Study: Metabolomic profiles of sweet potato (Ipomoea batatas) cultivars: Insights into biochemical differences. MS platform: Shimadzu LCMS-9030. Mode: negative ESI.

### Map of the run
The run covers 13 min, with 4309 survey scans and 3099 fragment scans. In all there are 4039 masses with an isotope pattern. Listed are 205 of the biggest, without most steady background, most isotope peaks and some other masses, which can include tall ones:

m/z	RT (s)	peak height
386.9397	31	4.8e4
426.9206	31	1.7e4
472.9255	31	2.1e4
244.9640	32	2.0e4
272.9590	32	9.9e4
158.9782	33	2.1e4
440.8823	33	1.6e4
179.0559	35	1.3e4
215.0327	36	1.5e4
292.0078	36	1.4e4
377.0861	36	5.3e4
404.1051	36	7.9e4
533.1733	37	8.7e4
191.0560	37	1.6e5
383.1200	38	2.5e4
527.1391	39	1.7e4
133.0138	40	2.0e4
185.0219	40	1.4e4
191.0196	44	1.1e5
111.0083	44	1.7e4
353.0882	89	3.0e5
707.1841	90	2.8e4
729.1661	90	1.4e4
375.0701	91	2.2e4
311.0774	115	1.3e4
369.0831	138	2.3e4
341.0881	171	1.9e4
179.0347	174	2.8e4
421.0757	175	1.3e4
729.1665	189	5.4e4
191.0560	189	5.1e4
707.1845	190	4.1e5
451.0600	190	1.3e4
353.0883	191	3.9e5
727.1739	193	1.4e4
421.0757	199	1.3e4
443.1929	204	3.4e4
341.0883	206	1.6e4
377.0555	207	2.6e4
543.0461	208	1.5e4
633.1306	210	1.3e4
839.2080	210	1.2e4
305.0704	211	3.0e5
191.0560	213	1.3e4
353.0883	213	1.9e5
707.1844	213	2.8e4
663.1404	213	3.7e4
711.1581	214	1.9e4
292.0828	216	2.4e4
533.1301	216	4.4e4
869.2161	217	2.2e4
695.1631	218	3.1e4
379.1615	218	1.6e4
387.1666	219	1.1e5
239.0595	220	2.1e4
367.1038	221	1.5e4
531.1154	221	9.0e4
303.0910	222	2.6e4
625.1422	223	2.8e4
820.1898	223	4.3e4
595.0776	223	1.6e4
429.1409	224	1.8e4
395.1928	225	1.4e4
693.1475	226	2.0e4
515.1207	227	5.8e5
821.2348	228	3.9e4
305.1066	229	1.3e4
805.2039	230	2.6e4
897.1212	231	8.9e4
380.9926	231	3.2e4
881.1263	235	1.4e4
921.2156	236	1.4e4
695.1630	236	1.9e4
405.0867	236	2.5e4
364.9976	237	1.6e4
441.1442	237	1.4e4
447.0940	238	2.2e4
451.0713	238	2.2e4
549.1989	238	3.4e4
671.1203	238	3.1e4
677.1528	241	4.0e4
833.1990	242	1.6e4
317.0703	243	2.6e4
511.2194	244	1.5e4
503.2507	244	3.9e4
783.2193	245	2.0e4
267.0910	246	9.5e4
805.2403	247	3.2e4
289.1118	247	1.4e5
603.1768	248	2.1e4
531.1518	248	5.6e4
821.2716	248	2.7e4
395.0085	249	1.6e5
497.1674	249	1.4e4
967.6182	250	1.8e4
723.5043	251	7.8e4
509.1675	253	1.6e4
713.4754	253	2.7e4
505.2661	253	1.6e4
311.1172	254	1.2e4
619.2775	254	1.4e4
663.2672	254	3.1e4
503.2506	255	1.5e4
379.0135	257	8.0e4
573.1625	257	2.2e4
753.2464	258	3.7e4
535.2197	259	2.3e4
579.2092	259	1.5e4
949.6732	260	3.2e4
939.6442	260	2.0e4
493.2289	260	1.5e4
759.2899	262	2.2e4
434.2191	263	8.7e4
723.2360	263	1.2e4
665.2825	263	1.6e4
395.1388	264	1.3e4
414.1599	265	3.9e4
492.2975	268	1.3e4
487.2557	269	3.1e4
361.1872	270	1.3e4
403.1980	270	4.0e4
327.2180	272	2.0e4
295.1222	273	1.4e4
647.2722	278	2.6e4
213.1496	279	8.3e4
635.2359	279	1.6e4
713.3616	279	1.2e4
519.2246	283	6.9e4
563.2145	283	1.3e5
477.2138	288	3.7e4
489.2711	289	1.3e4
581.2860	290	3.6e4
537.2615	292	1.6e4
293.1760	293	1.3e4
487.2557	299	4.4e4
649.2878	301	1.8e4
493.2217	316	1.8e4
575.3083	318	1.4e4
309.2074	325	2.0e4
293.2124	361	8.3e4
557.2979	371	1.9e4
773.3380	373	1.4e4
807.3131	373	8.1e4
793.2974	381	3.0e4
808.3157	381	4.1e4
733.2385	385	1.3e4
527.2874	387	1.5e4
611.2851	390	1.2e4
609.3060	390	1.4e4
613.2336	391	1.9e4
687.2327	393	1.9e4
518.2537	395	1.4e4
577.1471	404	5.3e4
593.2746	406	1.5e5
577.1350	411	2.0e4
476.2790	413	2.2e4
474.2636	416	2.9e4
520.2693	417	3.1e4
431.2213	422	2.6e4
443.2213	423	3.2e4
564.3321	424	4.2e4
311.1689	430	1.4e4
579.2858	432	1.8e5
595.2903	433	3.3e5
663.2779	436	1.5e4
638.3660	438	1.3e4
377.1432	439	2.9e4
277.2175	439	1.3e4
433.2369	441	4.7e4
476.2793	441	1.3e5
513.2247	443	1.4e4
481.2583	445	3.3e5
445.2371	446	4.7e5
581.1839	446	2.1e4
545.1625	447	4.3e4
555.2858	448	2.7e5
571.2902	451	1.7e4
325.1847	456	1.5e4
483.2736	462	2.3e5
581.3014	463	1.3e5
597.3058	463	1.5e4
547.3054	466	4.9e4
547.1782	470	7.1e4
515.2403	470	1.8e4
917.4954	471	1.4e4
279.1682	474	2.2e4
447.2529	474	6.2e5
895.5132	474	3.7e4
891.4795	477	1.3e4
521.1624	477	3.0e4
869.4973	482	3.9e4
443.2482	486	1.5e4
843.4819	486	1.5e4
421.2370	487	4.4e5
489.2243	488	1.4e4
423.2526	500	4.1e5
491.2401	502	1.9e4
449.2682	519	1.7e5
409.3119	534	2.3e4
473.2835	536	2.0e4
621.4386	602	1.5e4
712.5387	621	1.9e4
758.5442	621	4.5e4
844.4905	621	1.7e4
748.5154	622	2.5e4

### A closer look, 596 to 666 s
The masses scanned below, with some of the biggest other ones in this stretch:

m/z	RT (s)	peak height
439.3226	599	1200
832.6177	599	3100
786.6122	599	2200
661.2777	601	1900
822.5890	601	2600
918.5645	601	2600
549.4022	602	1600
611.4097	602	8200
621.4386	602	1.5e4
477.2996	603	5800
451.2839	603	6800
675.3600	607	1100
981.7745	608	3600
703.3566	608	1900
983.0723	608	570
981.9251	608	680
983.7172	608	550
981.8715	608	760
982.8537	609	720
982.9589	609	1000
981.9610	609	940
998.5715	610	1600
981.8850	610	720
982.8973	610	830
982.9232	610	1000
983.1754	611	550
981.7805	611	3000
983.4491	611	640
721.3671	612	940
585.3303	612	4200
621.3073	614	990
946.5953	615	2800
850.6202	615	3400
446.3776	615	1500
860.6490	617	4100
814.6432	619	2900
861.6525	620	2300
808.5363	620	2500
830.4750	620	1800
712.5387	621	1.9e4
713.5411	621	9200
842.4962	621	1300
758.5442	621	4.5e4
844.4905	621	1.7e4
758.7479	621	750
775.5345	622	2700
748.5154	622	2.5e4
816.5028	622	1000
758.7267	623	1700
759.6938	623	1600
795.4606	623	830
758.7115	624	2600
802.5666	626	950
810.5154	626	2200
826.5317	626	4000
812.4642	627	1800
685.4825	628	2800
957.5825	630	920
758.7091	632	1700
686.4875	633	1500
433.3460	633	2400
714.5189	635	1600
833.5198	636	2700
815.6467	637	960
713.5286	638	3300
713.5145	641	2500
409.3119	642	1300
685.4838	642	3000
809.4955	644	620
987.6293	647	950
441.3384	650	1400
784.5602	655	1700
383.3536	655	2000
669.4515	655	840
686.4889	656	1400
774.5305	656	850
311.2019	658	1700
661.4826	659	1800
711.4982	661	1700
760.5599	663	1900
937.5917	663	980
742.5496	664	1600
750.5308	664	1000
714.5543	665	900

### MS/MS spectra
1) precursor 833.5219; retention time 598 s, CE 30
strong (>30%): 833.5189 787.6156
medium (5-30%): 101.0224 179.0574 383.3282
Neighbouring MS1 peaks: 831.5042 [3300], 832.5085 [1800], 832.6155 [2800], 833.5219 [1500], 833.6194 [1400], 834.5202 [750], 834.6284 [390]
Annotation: Ion formula C43H78O13P-; adduct and structure open. This scan alone may not settle the call.

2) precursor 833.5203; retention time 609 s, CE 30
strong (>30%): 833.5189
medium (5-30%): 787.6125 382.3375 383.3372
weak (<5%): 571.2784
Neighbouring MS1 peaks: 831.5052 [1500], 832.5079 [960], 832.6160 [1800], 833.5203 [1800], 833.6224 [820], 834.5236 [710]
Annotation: Ion formula C43H78O13P-; adduct and structure open. This scan alone may not settle the call.

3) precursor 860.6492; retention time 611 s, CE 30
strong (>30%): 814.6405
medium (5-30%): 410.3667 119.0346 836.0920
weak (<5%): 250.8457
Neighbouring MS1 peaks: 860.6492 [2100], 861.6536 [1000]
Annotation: Ion formula C47H90NO12-; adduct and structure open. Confidence 1.00.
Peak formulas, by exact mass: 814.6405 C46H88NO10- (CH2O2 lost); 119.0346 C4H7O4-

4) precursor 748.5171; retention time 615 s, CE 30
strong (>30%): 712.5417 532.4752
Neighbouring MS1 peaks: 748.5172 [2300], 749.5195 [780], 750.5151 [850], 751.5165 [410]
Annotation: Best ion formula, uncertain: C40H75ClNO9-. Another ion of the same compound would help confirm this.

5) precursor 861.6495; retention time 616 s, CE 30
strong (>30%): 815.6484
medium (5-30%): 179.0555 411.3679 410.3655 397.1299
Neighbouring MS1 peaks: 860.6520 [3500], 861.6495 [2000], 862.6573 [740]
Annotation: Ion formula C47H90NO12-; adduct and structure open. The selected precursor is its M+1 isotope peak. Confidence 0.96.

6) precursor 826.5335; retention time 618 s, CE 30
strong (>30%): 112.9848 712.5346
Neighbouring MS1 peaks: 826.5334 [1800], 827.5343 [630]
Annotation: Comes out with scan 4, and together they fit one molecule, C40H75NO9, as [M+Cl]- there and [M+CF3COO]- here. Without that clue: Best ion formula, uncertain: C42H77NNaO13-. Another ion of the same compound would help confirm this. Confidence 0.88.
Peak formulas, by exact mass: 112.9848 C2H2NaO4-

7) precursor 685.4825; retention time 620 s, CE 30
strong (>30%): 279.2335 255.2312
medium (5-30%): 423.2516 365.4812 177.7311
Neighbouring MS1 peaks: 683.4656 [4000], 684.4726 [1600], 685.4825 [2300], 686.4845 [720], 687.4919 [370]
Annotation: CCCCCC=CCC=CCCCCCCCC(=O)OC(COC(=O)CCCCCCCCCCCCCCC)COP(=O)(O)OC or a close isomer (C38H71O8P, [M-H]-). Confidence 0.96.
Structure candidates for C38H71O8P [M-H]-, most likely first: 16% CCCCCC=CCC=CCCCCCCCC(=O)OC(COC(=O)CCCCCCCCCCCCCCC)COP(=O)(O)OC; 5% CCCCCCCC=CCCCCCCCC(=O)OCC(COP(=O)(O)OC)OC(=O)CCCCCCCC=CCCCCCCC; 4% CCCCCCC=CCC=CCCCCCCCC(=O)OC(COC(=O)CCCCCCCCCCCCCC)COP(=O)(O)OC; 3% CCCCCC=CCC=CCCCCCCCC(=O)OCC(COP(=O)(O)OC)OC(=O)CCCCCCCCCCCCCCC (in silico); 72% other
Peak formulas, by exact mass: 423.2516 C20H40O7P-; 279.2335 C18H31O2-

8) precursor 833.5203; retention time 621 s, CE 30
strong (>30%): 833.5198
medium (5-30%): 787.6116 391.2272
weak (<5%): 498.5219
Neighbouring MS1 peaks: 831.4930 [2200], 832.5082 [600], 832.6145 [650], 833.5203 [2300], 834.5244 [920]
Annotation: Ion formula C43H78O13P-; adduct and structure open. This scan alone may not settle the call.

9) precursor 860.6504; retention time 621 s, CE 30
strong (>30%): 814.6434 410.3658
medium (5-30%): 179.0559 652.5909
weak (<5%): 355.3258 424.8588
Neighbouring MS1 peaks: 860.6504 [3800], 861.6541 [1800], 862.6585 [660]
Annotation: Ion formula C47H90NO12-; adduct and structure open. This scan alone may not settle the call. Confidence 0.97.
Peak formulas, by exact mass: 814.6434 C46H88NO10- (CH2O2 lost); 179.0559 C6H11O6-

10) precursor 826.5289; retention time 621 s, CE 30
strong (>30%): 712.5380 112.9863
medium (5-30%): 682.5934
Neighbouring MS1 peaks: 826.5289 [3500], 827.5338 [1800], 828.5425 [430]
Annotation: Elutes with scan 4, and the two masses fit one molecule, C40H75NO9, as [M+Cl]- there and [M+CF3COO]- here. Without that clue: Best ion formula, uncertain: C42H77NNaO13-. Another ion of the same compound would help confirm this. Confidence 0.80.
Peak formulas, by exact mass: 712.5380 C40H74NO9-; 112.9863 C2H2NaO4-

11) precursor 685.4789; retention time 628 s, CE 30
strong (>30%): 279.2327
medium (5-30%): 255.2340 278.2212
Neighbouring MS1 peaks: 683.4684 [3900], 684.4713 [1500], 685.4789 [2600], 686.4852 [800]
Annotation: Tentatively the lipid PA 35:2 (C38H71O8P, [M-H]-). Confidence 0.60.
Peak formulas, by exact mass: 279.2327 C18H31O2-

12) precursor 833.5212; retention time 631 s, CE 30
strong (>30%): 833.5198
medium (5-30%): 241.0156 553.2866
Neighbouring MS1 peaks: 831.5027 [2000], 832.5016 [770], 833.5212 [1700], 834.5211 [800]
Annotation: Ion formula C43H78O13P-; adduct and structure open. This scan alone may not settle the call.

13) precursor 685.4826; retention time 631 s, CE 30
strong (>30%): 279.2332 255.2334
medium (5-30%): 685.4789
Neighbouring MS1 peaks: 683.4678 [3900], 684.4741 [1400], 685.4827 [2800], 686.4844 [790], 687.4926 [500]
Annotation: C38H70O8P-; most likely C38H71O8P as [M-H]-. No structure assigned. Confidence 0.98. Likely class: Glycerophospholipids.
Peak formulas, by exact mass: 685.4789 precursor; 279.2332 C18H31O2-; 255.2334 C16H31O2-

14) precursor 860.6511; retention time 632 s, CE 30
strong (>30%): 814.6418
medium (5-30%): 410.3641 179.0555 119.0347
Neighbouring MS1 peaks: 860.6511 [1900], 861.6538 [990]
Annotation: Ion formula C47H90NO12-; adduct and structure open. Confidence 1.00.
Peak formulas, by exact mass: 814.6418 C46H88NO10- (CH2O2 lost); 410.3641 C25H48NO3-; 179.0555 C6H11O6-; 119.0347 C4H7O4-

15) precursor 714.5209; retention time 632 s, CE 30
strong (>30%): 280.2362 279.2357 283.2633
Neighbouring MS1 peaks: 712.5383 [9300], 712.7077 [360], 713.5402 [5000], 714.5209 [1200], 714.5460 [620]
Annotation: Ion formula C40H74O8P-; adduct and structure open. The selected precursor is its M+1 isotope peak.

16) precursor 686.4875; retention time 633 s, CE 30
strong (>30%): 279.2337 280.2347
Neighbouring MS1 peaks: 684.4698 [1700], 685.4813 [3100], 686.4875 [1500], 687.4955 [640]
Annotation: Likely the lipid PA 35:2 (C38H71O8P, [M-H]-). The selected precursor is its M+1 isotope peak. Confidence 0.88.

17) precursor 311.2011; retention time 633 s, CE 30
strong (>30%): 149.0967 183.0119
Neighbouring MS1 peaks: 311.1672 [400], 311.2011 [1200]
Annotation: C21H27O2-; most likely C21H28O2 as [M-H]-. No structure assigned. Confidence 0.78.
Structure candidates for C21H28O2 [M-H]-, most likely first: 10% 2-[(3,5-diethyl-2-hydroxyphenyl)methyl]-4,6-diethylphenol, CCc1cc(CC)c(O)c(Cc2cc(CC)cc(CC)c2O)c1; 7% Cc1cc(Cc2cc(C)c(C(C)C)cc2O)c(O)cc1C(C)C; 6% 2-tert-butyl-6-[(3-tert-butyl-2-hydroxyphenyl)methyl]phenol, CC(C)(C)c1cccc(Cc2cccc(C(C)(C)C)c2O)c1O; 6% 4-tert-butyl-2-[(5-tert-butyl-2-hydroxyphenyl)methyl]phenol, CC(C)(C)c1ccc(O)c(Cc2cc(C(C)(C)C)ccc2O)c1; 71% other
Peak formulas, by exact mass: 149.0967 C10H13O-

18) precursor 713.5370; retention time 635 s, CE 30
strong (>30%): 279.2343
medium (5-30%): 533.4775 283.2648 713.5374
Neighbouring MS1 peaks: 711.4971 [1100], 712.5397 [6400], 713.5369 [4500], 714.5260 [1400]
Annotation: Best ion formula, uncertain: C44H73O7-. This scan alone may not settle the call.

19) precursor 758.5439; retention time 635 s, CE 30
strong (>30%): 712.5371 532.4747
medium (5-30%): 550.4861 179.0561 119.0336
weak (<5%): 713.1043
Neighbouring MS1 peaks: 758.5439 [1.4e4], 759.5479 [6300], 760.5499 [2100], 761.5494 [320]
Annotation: This mass peaks at the same time as that of scan 4, and the two masses fit one molecule, C40H75NO9, as [M+Cl]- there and [M+HCOO]- here. So this ion is probably C41H76NO11-.
Peak formulas, by exact mass: 712.5371 C40H74NO9- (CH2O2 lost); 532.4747 C34H62NO3-; 179.0561 C6H11O6-

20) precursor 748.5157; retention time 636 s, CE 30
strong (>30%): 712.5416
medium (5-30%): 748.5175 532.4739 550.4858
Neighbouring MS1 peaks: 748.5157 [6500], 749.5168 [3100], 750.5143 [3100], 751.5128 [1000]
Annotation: Ion formula C40H75ClNO9-; adduct and structure open. Another ion of the same compound would help confirm this.

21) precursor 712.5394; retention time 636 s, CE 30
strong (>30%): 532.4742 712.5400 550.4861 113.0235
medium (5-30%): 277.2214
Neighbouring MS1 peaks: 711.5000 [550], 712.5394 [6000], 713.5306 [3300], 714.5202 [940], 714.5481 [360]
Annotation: This mass peaks at the same time as that of scan 4, and together they fit one molecule, C40H75NO9, as [M+Cl]- there and [M-H]- here. So this ion is probably C40H74NO9-.
Peak formulas, by exact mass: 712.5400 precursor; 532.4742 C34H62NO3-; 113.0235 C5H5O3-

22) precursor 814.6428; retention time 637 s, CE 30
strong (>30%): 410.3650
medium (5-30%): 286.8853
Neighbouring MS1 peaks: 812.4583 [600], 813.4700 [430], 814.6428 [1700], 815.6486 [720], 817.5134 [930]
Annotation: This mass peaks at the same time as that of scan 3, and the two masses fit one molecule, C46H89NO10, as [M+HCOO]- there and [M-H]- here. Tentatively the lipid HexCer 40:1;O4 (C46H89NO10, [M-H]-). This scan alone may not settle the call. Confidence 0.67.
Peak formulas, by exact mass: 410.3650 C25H48NO3-

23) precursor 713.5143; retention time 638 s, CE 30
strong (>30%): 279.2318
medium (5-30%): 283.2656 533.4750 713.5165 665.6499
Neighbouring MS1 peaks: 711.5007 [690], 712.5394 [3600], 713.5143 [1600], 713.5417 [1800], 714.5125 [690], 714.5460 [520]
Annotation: [M-H]- of PA 37:2, C40H75O8P. This scan alone may not settle the call. Confidence 0.92. The spectrum may be mixed.
Peak formulas, by exact mass: 713.5165 precursor; 279.2318 C18H31O2-

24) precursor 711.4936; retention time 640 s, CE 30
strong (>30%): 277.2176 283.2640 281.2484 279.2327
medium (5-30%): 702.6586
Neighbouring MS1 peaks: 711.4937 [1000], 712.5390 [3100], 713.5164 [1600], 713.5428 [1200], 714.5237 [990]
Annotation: C40H72O8P-; most likely C40H73O8P as [M-H]-. No structure assigned. Confidence 0.97.
Peak formulas, by exact mass: 283.2640 C18H35O2-; 281.2484 C18H33O2-; 279.2327 C18H31O2-; 277.2176 C18H29O2-

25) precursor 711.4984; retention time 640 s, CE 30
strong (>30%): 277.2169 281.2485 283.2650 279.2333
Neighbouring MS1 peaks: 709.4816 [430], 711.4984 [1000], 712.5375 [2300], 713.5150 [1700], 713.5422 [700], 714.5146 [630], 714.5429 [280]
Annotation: [M-H]- of C40H73O8P; a weak lead is CCC=CCC=CCC=CCCCCCCCC(=O)OC(COC(=O)CCCCCCCCCCCCCCCCC)COP(=O)(O)OC or something close to it. Confidence 0.51.
Peak formulas, by exact mass: 283.2650 C18H35O2-; 281.2485 C18H33O2-; 279.2333 C18H31O2-; 277.2169 C18H29O2-

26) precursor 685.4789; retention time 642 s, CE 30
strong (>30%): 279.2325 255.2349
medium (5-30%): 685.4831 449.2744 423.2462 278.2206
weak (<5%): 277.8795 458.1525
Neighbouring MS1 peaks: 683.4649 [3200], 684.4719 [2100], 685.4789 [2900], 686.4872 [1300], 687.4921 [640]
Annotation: Likely CCCCCC=CCC=CCCCCCCCC(=O)OC(COC(=O)CCCCCCCCCCCCCCC)COP(=O)(O)OC or a close isomer (C38H71O8P, [M-H]-). This scan alone may not settle the call. Confidence 0.90.
Structure candidates for C38H71O8P [M-H]-, most likely first: 14% CCCCCC=CCC=CCCCCCCCC(=O)OC(COC(=O)CCCCCCCCCCCCCCC)COP(=O)(O)OC; 5% CCCCCCCC=CCCCCCCCC(=O)OCC(COP(=O)(O)OC)OC(=O)CCCCCCCC=CCCCCCCC; 4% CCCCCCC=CCC=CCCCCCCCC(=O)OC(COC(=O)CCCCCCCCCCCCCC)COP(=O)(O)OC; 77% other
Peak formulas, by exact mass: 685.4831 precursor; 279.2325 C18H31O2-

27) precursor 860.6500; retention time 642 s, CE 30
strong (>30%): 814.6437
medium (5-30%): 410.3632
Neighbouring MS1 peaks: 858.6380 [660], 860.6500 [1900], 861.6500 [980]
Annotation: Appears at about the same time as scan 22, and the two masses fit one molecule, C46H89NO10, as [M-H]- there and [M+HCOO]- here. That would make the ion C47H90NO12-.
Peak formulas, by exact mass: 814.6437 C46H88NO10- (CH2O2 lost); 410.3632 C25H48NO3-

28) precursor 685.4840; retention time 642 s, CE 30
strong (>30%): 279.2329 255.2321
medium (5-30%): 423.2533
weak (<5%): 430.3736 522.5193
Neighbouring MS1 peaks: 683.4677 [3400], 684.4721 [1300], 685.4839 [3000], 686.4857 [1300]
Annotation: CCCCCC=CCC=CCCCCCCCC(=O)OC(COC(=O)CCCCCCCCCCCCCCC)COP(=O)(O)OC or a close isomer (C38H71O8P, [M-H]-). Confidence 0.96.
Structure candidates for C38H71O8P [M-H]-, most likely first: 16% CCCCCC=CCC=CCCCCCCCC(=O)OC(COC(=O)CCCCCCCCCCCCCCC)COP(=O)(O)OC; 5% CCCCCCCC=CCCCCCCCC(=O)OCC(COP(=O)(O)OC)OC(=O)CCCCCCCC=CCCCCCCC; 4% CCCCCCC=CCC=CCCCCCCCC(=O)OC(COC(=O)CCCCCCCCCCCCCC)COP(=O)(O)OC; 3% CCCCCC=CCC=CCCCCCCCC(=O)OCC(COP(=O)(O)OC)OC(=O)CCCCCCCCCCCCCCC (in silico); 72% other
Peak formulas, by exact mass: 279.2329 C18H31O2-; 255.2321 C16H31O2-

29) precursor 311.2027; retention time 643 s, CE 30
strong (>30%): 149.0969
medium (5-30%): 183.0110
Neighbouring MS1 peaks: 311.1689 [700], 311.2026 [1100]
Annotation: C21H27O2-; most likely C21H28O2 as [M-H]-. No structure assigned. Confidence 0.78. Likely class: Benzene and substituted derivatives.
Structure candidates for C21H28O2 [M-H]-, most likely first: 10% 2-[(3,5-diethyl-2-hydroxyphenyl)methyl]-4,6-diethylphenol, CCc1cc(CC)c(O)c(Cc2cc(CC)cc(CC)c2O)c1; 7% Cc1cc(Cc2cc(C)c(C(C)C)cc2O)c(O)cc1C(C)C; 6% 2-tert-butyl-6-[(3-tert-butyl-2-hydroxyphenyl)methyl]phenol, CC(C)(C)c1cccc(Cc2cccc(C(C)(C)C)c2O)c1O; 6% 4-tert-butyl-2-[(5-tert-butyl-2-hydroxyphenyl)methyl]phenol, CC(C)(C)c1ccc(O)c(Cc2cc(C(C)(C)C)ccc2O)c1; 71% other
Peak formulas, by exact mass: 149.0969 C10H13O-

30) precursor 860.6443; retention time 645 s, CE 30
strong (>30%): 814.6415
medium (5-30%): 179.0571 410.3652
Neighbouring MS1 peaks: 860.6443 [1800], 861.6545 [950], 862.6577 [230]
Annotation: Appears at about the same time as scan 22, and together they fit one molecule, C46H89NO10, as [M-H]- there and [M+HCOO]- here. So this ion is probably C47H90NO12-.
Peak formulas, by exact mass: 814.6415 C46H88NO10- (CH2O2 lost); 410.3652 C25H48NO3-

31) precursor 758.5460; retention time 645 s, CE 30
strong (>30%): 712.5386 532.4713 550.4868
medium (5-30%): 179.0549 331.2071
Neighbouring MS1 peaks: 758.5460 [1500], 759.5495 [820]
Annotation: Elutes with scan 21, and together they fit one molecule, C40H75NO9, as [M-H]- there and [M+HCOO]- here. So this ion is probably C41H76NO11-.
Peak formulas, by exact mass: 712.5386 C40H74NO9- (CH2O2 lost); 532.4713 C34H62NO3-; 331.2071 C24H27O-; 179.0549 C6H11O6-

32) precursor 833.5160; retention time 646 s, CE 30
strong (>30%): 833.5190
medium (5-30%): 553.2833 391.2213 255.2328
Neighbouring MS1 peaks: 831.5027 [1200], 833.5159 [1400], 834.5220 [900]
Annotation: Ion formula C43H78O13P-; adduct and structure open. This scan alone may not settle the call.

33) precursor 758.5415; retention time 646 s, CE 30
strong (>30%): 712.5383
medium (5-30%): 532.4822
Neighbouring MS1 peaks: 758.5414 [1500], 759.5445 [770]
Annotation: Appears at about the same time as scan 21, and together they fit one molecule, C40H75NO9, as [M-H]- there and [M+HCOO]- here. The ion is then C41H76NO11-.
Peak formulas, by exact mass: 712.5383 C40H74NO9- (CH2O2 lost)

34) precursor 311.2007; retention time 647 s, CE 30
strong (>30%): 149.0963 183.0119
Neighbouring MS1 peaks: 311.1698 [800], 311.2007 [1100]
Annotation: C21H27O2-; most likely C21H28O2 as [M-H]-. No structure assigned. Confidence 0.78.
Structure candidates for C21H28O2 [M-H]-, most likely first: 10% 2-[(3,5-diethyl-2-hydroxyphenyl)methyl]-4,6-diethylphenol, CCc1cc(CC)c(O)c(Cc2cc(CC)cc(CC)c2O)c1; 7% Cc1cc(Cc2cc(C)c(C(C)C)cc2O)c(O)cc1C(C)C; 6% 2-tert-butyl-6-[(3-tert-butyl-2-hydroxyphenyl)methyl]phenol, CC(C)(C)c1cccc(Cc2cccc(C(C)(C)C)c2O)c1O; 6% 4-tert-butyl-2-[(5-tert-butyl-2-hydroxyphenyl)methyl]phenol, CC(C)(C)c1ccc(O)c(Cc2cc(C(C)(C)C)ccc2O)c1; 71% other
Peak formulas, by exact mass: 149.0963 C10H13O-

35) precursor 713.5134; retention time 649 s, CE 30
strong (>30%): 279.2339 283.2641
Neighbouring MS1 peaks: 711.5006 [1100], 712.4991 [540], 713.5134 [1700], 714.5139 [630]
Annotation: Best ion formula, uncertain: C40H74O8P-. This scan alone may not settle the call.

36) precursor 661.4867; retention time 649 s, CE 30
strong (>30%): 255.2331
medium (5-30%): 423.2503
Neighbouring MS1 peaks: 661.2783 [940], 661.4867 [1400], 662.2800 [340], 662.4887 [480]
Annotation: Likely the lipid PA 33:0 (C36H71O8P, [M-H]-). Confidence 0.72.
Peak formulas, by exact mass: 423.2503 C20H40O7P-; 255.2331 C16H31O2-

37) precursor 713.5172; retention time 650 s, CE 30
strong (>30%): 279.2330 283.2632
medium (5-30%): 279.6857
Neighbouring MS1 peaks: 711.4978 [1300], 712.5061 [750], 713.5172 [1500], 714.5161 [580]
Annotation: [M-H]- of PA 37:2, C40H75O8P. Confidence 0.98.
Peak formulas, by exact mass: 283.2632 C18H35O2-; 279.2330 C18H31O2-

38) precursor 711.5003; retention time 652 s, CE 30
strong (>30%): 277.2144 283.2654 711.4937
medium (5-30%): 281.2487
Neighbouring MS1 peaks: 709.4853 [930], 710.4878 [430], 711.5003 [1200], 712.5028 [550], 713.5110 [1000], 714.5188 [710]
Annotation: Ion formula C40H72O8P-; adduct and structure open. This scan alone may not settle the call.

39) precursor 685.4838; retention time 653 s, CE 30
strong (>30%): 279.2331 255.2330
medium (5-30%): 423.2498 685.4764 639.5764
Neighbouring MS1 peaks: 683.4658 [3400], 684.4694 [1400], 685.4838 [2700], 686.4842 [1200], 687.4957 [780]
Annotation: CCCCCC=CCC=CCCCCCCCC(=O)OC(COC(=O)CCCCCCCCCCCCCCC)COP(=O)(O)OC or a close isomer (C38H71O8P, [M-H]-). Confidence 0.96.
Structure candidates for C38H71O8P [M-H]-, most likely first: 16% CCCCCC=CCC=CCCCCCCCC(=O)OC(COC(=O)CCCCCCCCCCCCCCC)COP(=O)(O)OC; 5% CCCCCCCC=CCCCCCCCC(=O)OCC(COP(=O)(O)OC)OC(=O)CCCCCCCC=CCCCCCCC; 4% CCCCCCC=CCC=CCCCCCCCC(=O)OC(COC(=O)CCCCCCCCCCCCCC)COP(=O)(O)OC; 3% CCCCCC=CCC=CCCCCCCCC(=O)OCC(COP(=O)(O)OC)OC(=O)CCCCCCCCCCCCCCC (in silico); 72% other
Peak formulas, by exact mass: 685.4764 precursor; 423.2498 C20H40O7P-; 279.2331 C18H31O2-; 255.2330 C16H31O2-

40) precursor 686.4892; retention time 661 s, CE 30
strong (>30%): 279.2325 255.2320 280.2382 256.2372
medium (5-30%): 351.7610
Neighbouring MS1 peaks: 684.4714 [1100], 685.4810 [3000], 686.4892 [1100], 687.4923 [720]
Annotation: Likely CCCCCC=CCC=CCCCCCCCC(=O)OC(COC(=O)CCCCCCCCCCCCCCC)COP(=O)(O)OC or a close isomer (C38H71O8P, [M-H]-). The selected precursor is its M+1 isotope peak. Confidence 0.87.

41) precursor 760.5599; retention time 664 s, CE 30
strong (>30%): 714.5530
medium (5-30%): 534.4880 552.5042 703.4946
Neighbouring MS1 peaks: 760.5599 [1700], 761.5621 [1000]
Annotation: Ion formula C41H78NO11-; adduct and structure open. Confidence 1.00. Likely class: Sphingolipids.
Peak formulas, by exact mass: 714.5530 C40H76NO9- (CH2O2 lost); 534.4880 C34H64NO3-

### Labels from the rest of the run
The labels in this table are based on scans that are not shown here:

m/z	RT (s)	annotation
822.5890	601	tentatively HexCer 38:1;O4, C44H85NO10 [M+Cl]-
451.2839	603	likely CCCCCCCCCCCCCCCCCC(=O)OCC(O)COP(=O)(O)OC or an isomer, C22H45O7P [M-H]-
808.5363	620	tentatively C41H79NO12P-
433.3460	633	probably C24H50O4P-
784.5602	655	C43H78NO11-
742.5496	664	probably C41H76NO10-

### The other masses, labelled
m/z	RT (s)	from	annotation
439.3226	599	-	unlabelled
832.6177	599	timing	probably [M+HCOO]- of the molecule that gives 822.5890 (tentatively HexCer 38:1;O4)
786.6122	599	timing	probably [M-H]- of the molecule that gives 822.5890 (tentatively HexCer 38:1;O4)
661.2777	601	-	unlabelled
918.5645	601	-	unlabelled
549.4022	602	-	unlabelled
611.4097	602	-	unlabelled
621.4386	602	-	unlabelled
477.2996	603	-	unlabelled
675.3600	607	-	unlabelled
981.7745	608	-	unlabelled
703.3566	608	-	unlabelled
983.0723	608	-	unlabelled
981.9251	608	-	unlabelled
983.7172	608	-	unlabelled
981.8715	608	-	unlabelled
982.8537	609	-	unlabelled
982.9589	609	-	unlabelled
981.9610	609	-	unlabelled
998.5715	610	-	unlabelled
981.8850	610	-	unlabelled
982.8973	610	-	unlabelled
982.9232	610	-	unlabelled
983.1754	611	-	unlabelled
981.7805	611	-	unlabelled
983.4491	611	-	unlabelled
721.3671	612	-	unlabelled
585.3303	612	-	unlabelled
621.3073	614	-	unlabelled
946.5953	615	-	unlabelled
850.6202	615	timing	probably [M+Cl]- of the molecule that gives 814.6432 (tentatively HexCer 40:1;O4)
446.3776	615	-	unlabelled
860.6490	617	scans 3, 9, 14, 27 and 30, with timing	probably [M+HCOO]- of the molecule that gives 814.6432 (tentatively HexCer 40:1;O4)
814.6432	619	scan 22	tentatively HexCer 40:1;O4, C46H89NO10 [M-H]-
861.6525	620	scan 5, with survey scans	probably an isotope peak of 860.6490
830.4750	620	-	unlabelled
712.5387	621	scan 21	probably C40H75NO9 [M-H]-
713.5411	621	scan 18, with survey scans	probably an isotope peak of 712.5387, and not the ion that its scan alone suggests
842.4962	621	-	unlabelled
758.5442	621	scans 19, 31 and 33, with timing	probably [M+HCOO]- of the molecule that gives 712.5387 (C40H75NO9)
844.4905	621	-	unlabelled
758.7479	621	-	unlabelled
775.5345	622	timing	probably [M+NO3]- of the molecule that gives 712.5387 (C40H75NO9)
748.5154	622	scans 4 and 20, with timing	probably [M+Cl]- of the molecule that gives 712.5387 (C40H75NO9)
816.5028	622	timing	probably [M-H+HCOONa]- of the molecule that gives 808.5363 (tentatively C39H76NO10P)
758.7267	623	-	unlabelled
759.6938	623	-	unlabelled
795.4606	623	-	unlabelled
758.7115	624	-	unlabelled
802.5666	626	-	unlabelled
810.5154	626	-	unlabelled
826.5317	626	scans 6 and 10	tentatively C42H77NNaO13-
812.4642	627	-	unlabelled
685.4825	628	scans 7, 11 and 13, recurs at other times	CCCCCC=CCC=CCCCCCCCC(=O)OC(COC(=O)CCCCCCCCCCCCCCC)COP(=O)(O)OC or an isomer, C38H71O8P [M-H]- (perhaps background, or a peak's tail)
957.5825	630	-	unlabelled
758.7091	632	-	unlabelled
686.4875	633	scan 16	perhaps an isotope peak of C38H70O8P-
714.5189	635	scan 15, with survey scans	probably an isotope peak of 713.5145
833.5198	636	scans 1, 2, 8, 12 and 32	probably C43H78O13P-
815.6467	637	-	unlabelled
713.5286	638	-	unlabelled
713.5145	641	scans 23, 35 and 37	likely PA 37:2, C40H75O8P [M-H]- (the spectrum may be mixed)
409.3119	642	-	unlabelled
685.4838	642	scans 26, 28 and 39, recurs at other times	likely CCCCCC=CCC=CCCCCCCCC(=O)OC(COC(=O)CCCCCCCCCCCCCCC)COP(=O)(O)OC or an isomer, C38H71O8P [M-H]- (perhaps background, or a peak's tail)
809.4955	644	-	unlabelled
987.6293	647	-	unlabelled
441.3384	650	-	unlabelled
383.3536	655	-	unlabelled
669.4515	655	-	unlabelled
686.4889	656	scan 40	perhaps an isotope peak of C38H70O8P-
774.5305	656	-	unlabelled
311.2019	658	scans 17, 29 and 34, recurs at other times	probably C21H28O2 [M-H]- (perhaps background, or a peak's tail)
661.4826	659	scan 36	likely PA 33:0, C36H71O8P [M-H]-
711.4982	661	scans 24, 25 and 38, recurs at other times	tentatively CCC=CCC=CCC=CCCCCCCCC(=O)OC(COC(=O)CCCCCCCCCCCCCCCCC)COP(=O)(O)OC or an isomer, C40H73O8P [M-H]- (perhaps background, or a peak's tail)
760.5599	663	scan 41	C41H78NO11-, which with 714.5543 and 750.5308 fits [M+HCOO]- of C40H77NO9
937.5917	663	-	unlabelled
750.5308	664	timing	probably [M+Cl]- of the molecule that gives 760.5599 (C40H77NO9)
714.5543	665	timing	probably [M-H]- of the molecule that gives 760.5599 (C40H77NO9)

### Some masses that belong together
- At 601 s, 3 masses probably come from one molecule, tentatively HexCer 38:1;O4 (C44H85NO10): 822.5890 [M+Cl]-, 786.6122 [M-H]- and 832.6177 [M+HCOO]-.
- At 619 s, 3 masses probably come from one molecule, tentatively HexCer 40:1;O4 (C46H89NO10): 814.6432 [M-H]-, 860.6490 [M+HCOO]- and 850.6202 [M+Cl]-.
- At 620 s, 2 masses probably come from one molecule, C39H76NO10P: 808.5363 [M+CH3COO]- and 816.5028 [M-H+HCOONa]-.
- At 621 s, 4 masses probably come from one molecule, C40H75NO9: 712.5387 [M-H]-, 758.5442 [M+HCOO]-, 748.5154 [M+Cl]- and 775.5345 [M+NO3]-.
- At 663 s, 3 masses probably come from one molecule, C40H77NO9: 760.5599 [M+HCOO]-, 714.5543 [M-H]- and 750.5308 [M+Cl]-.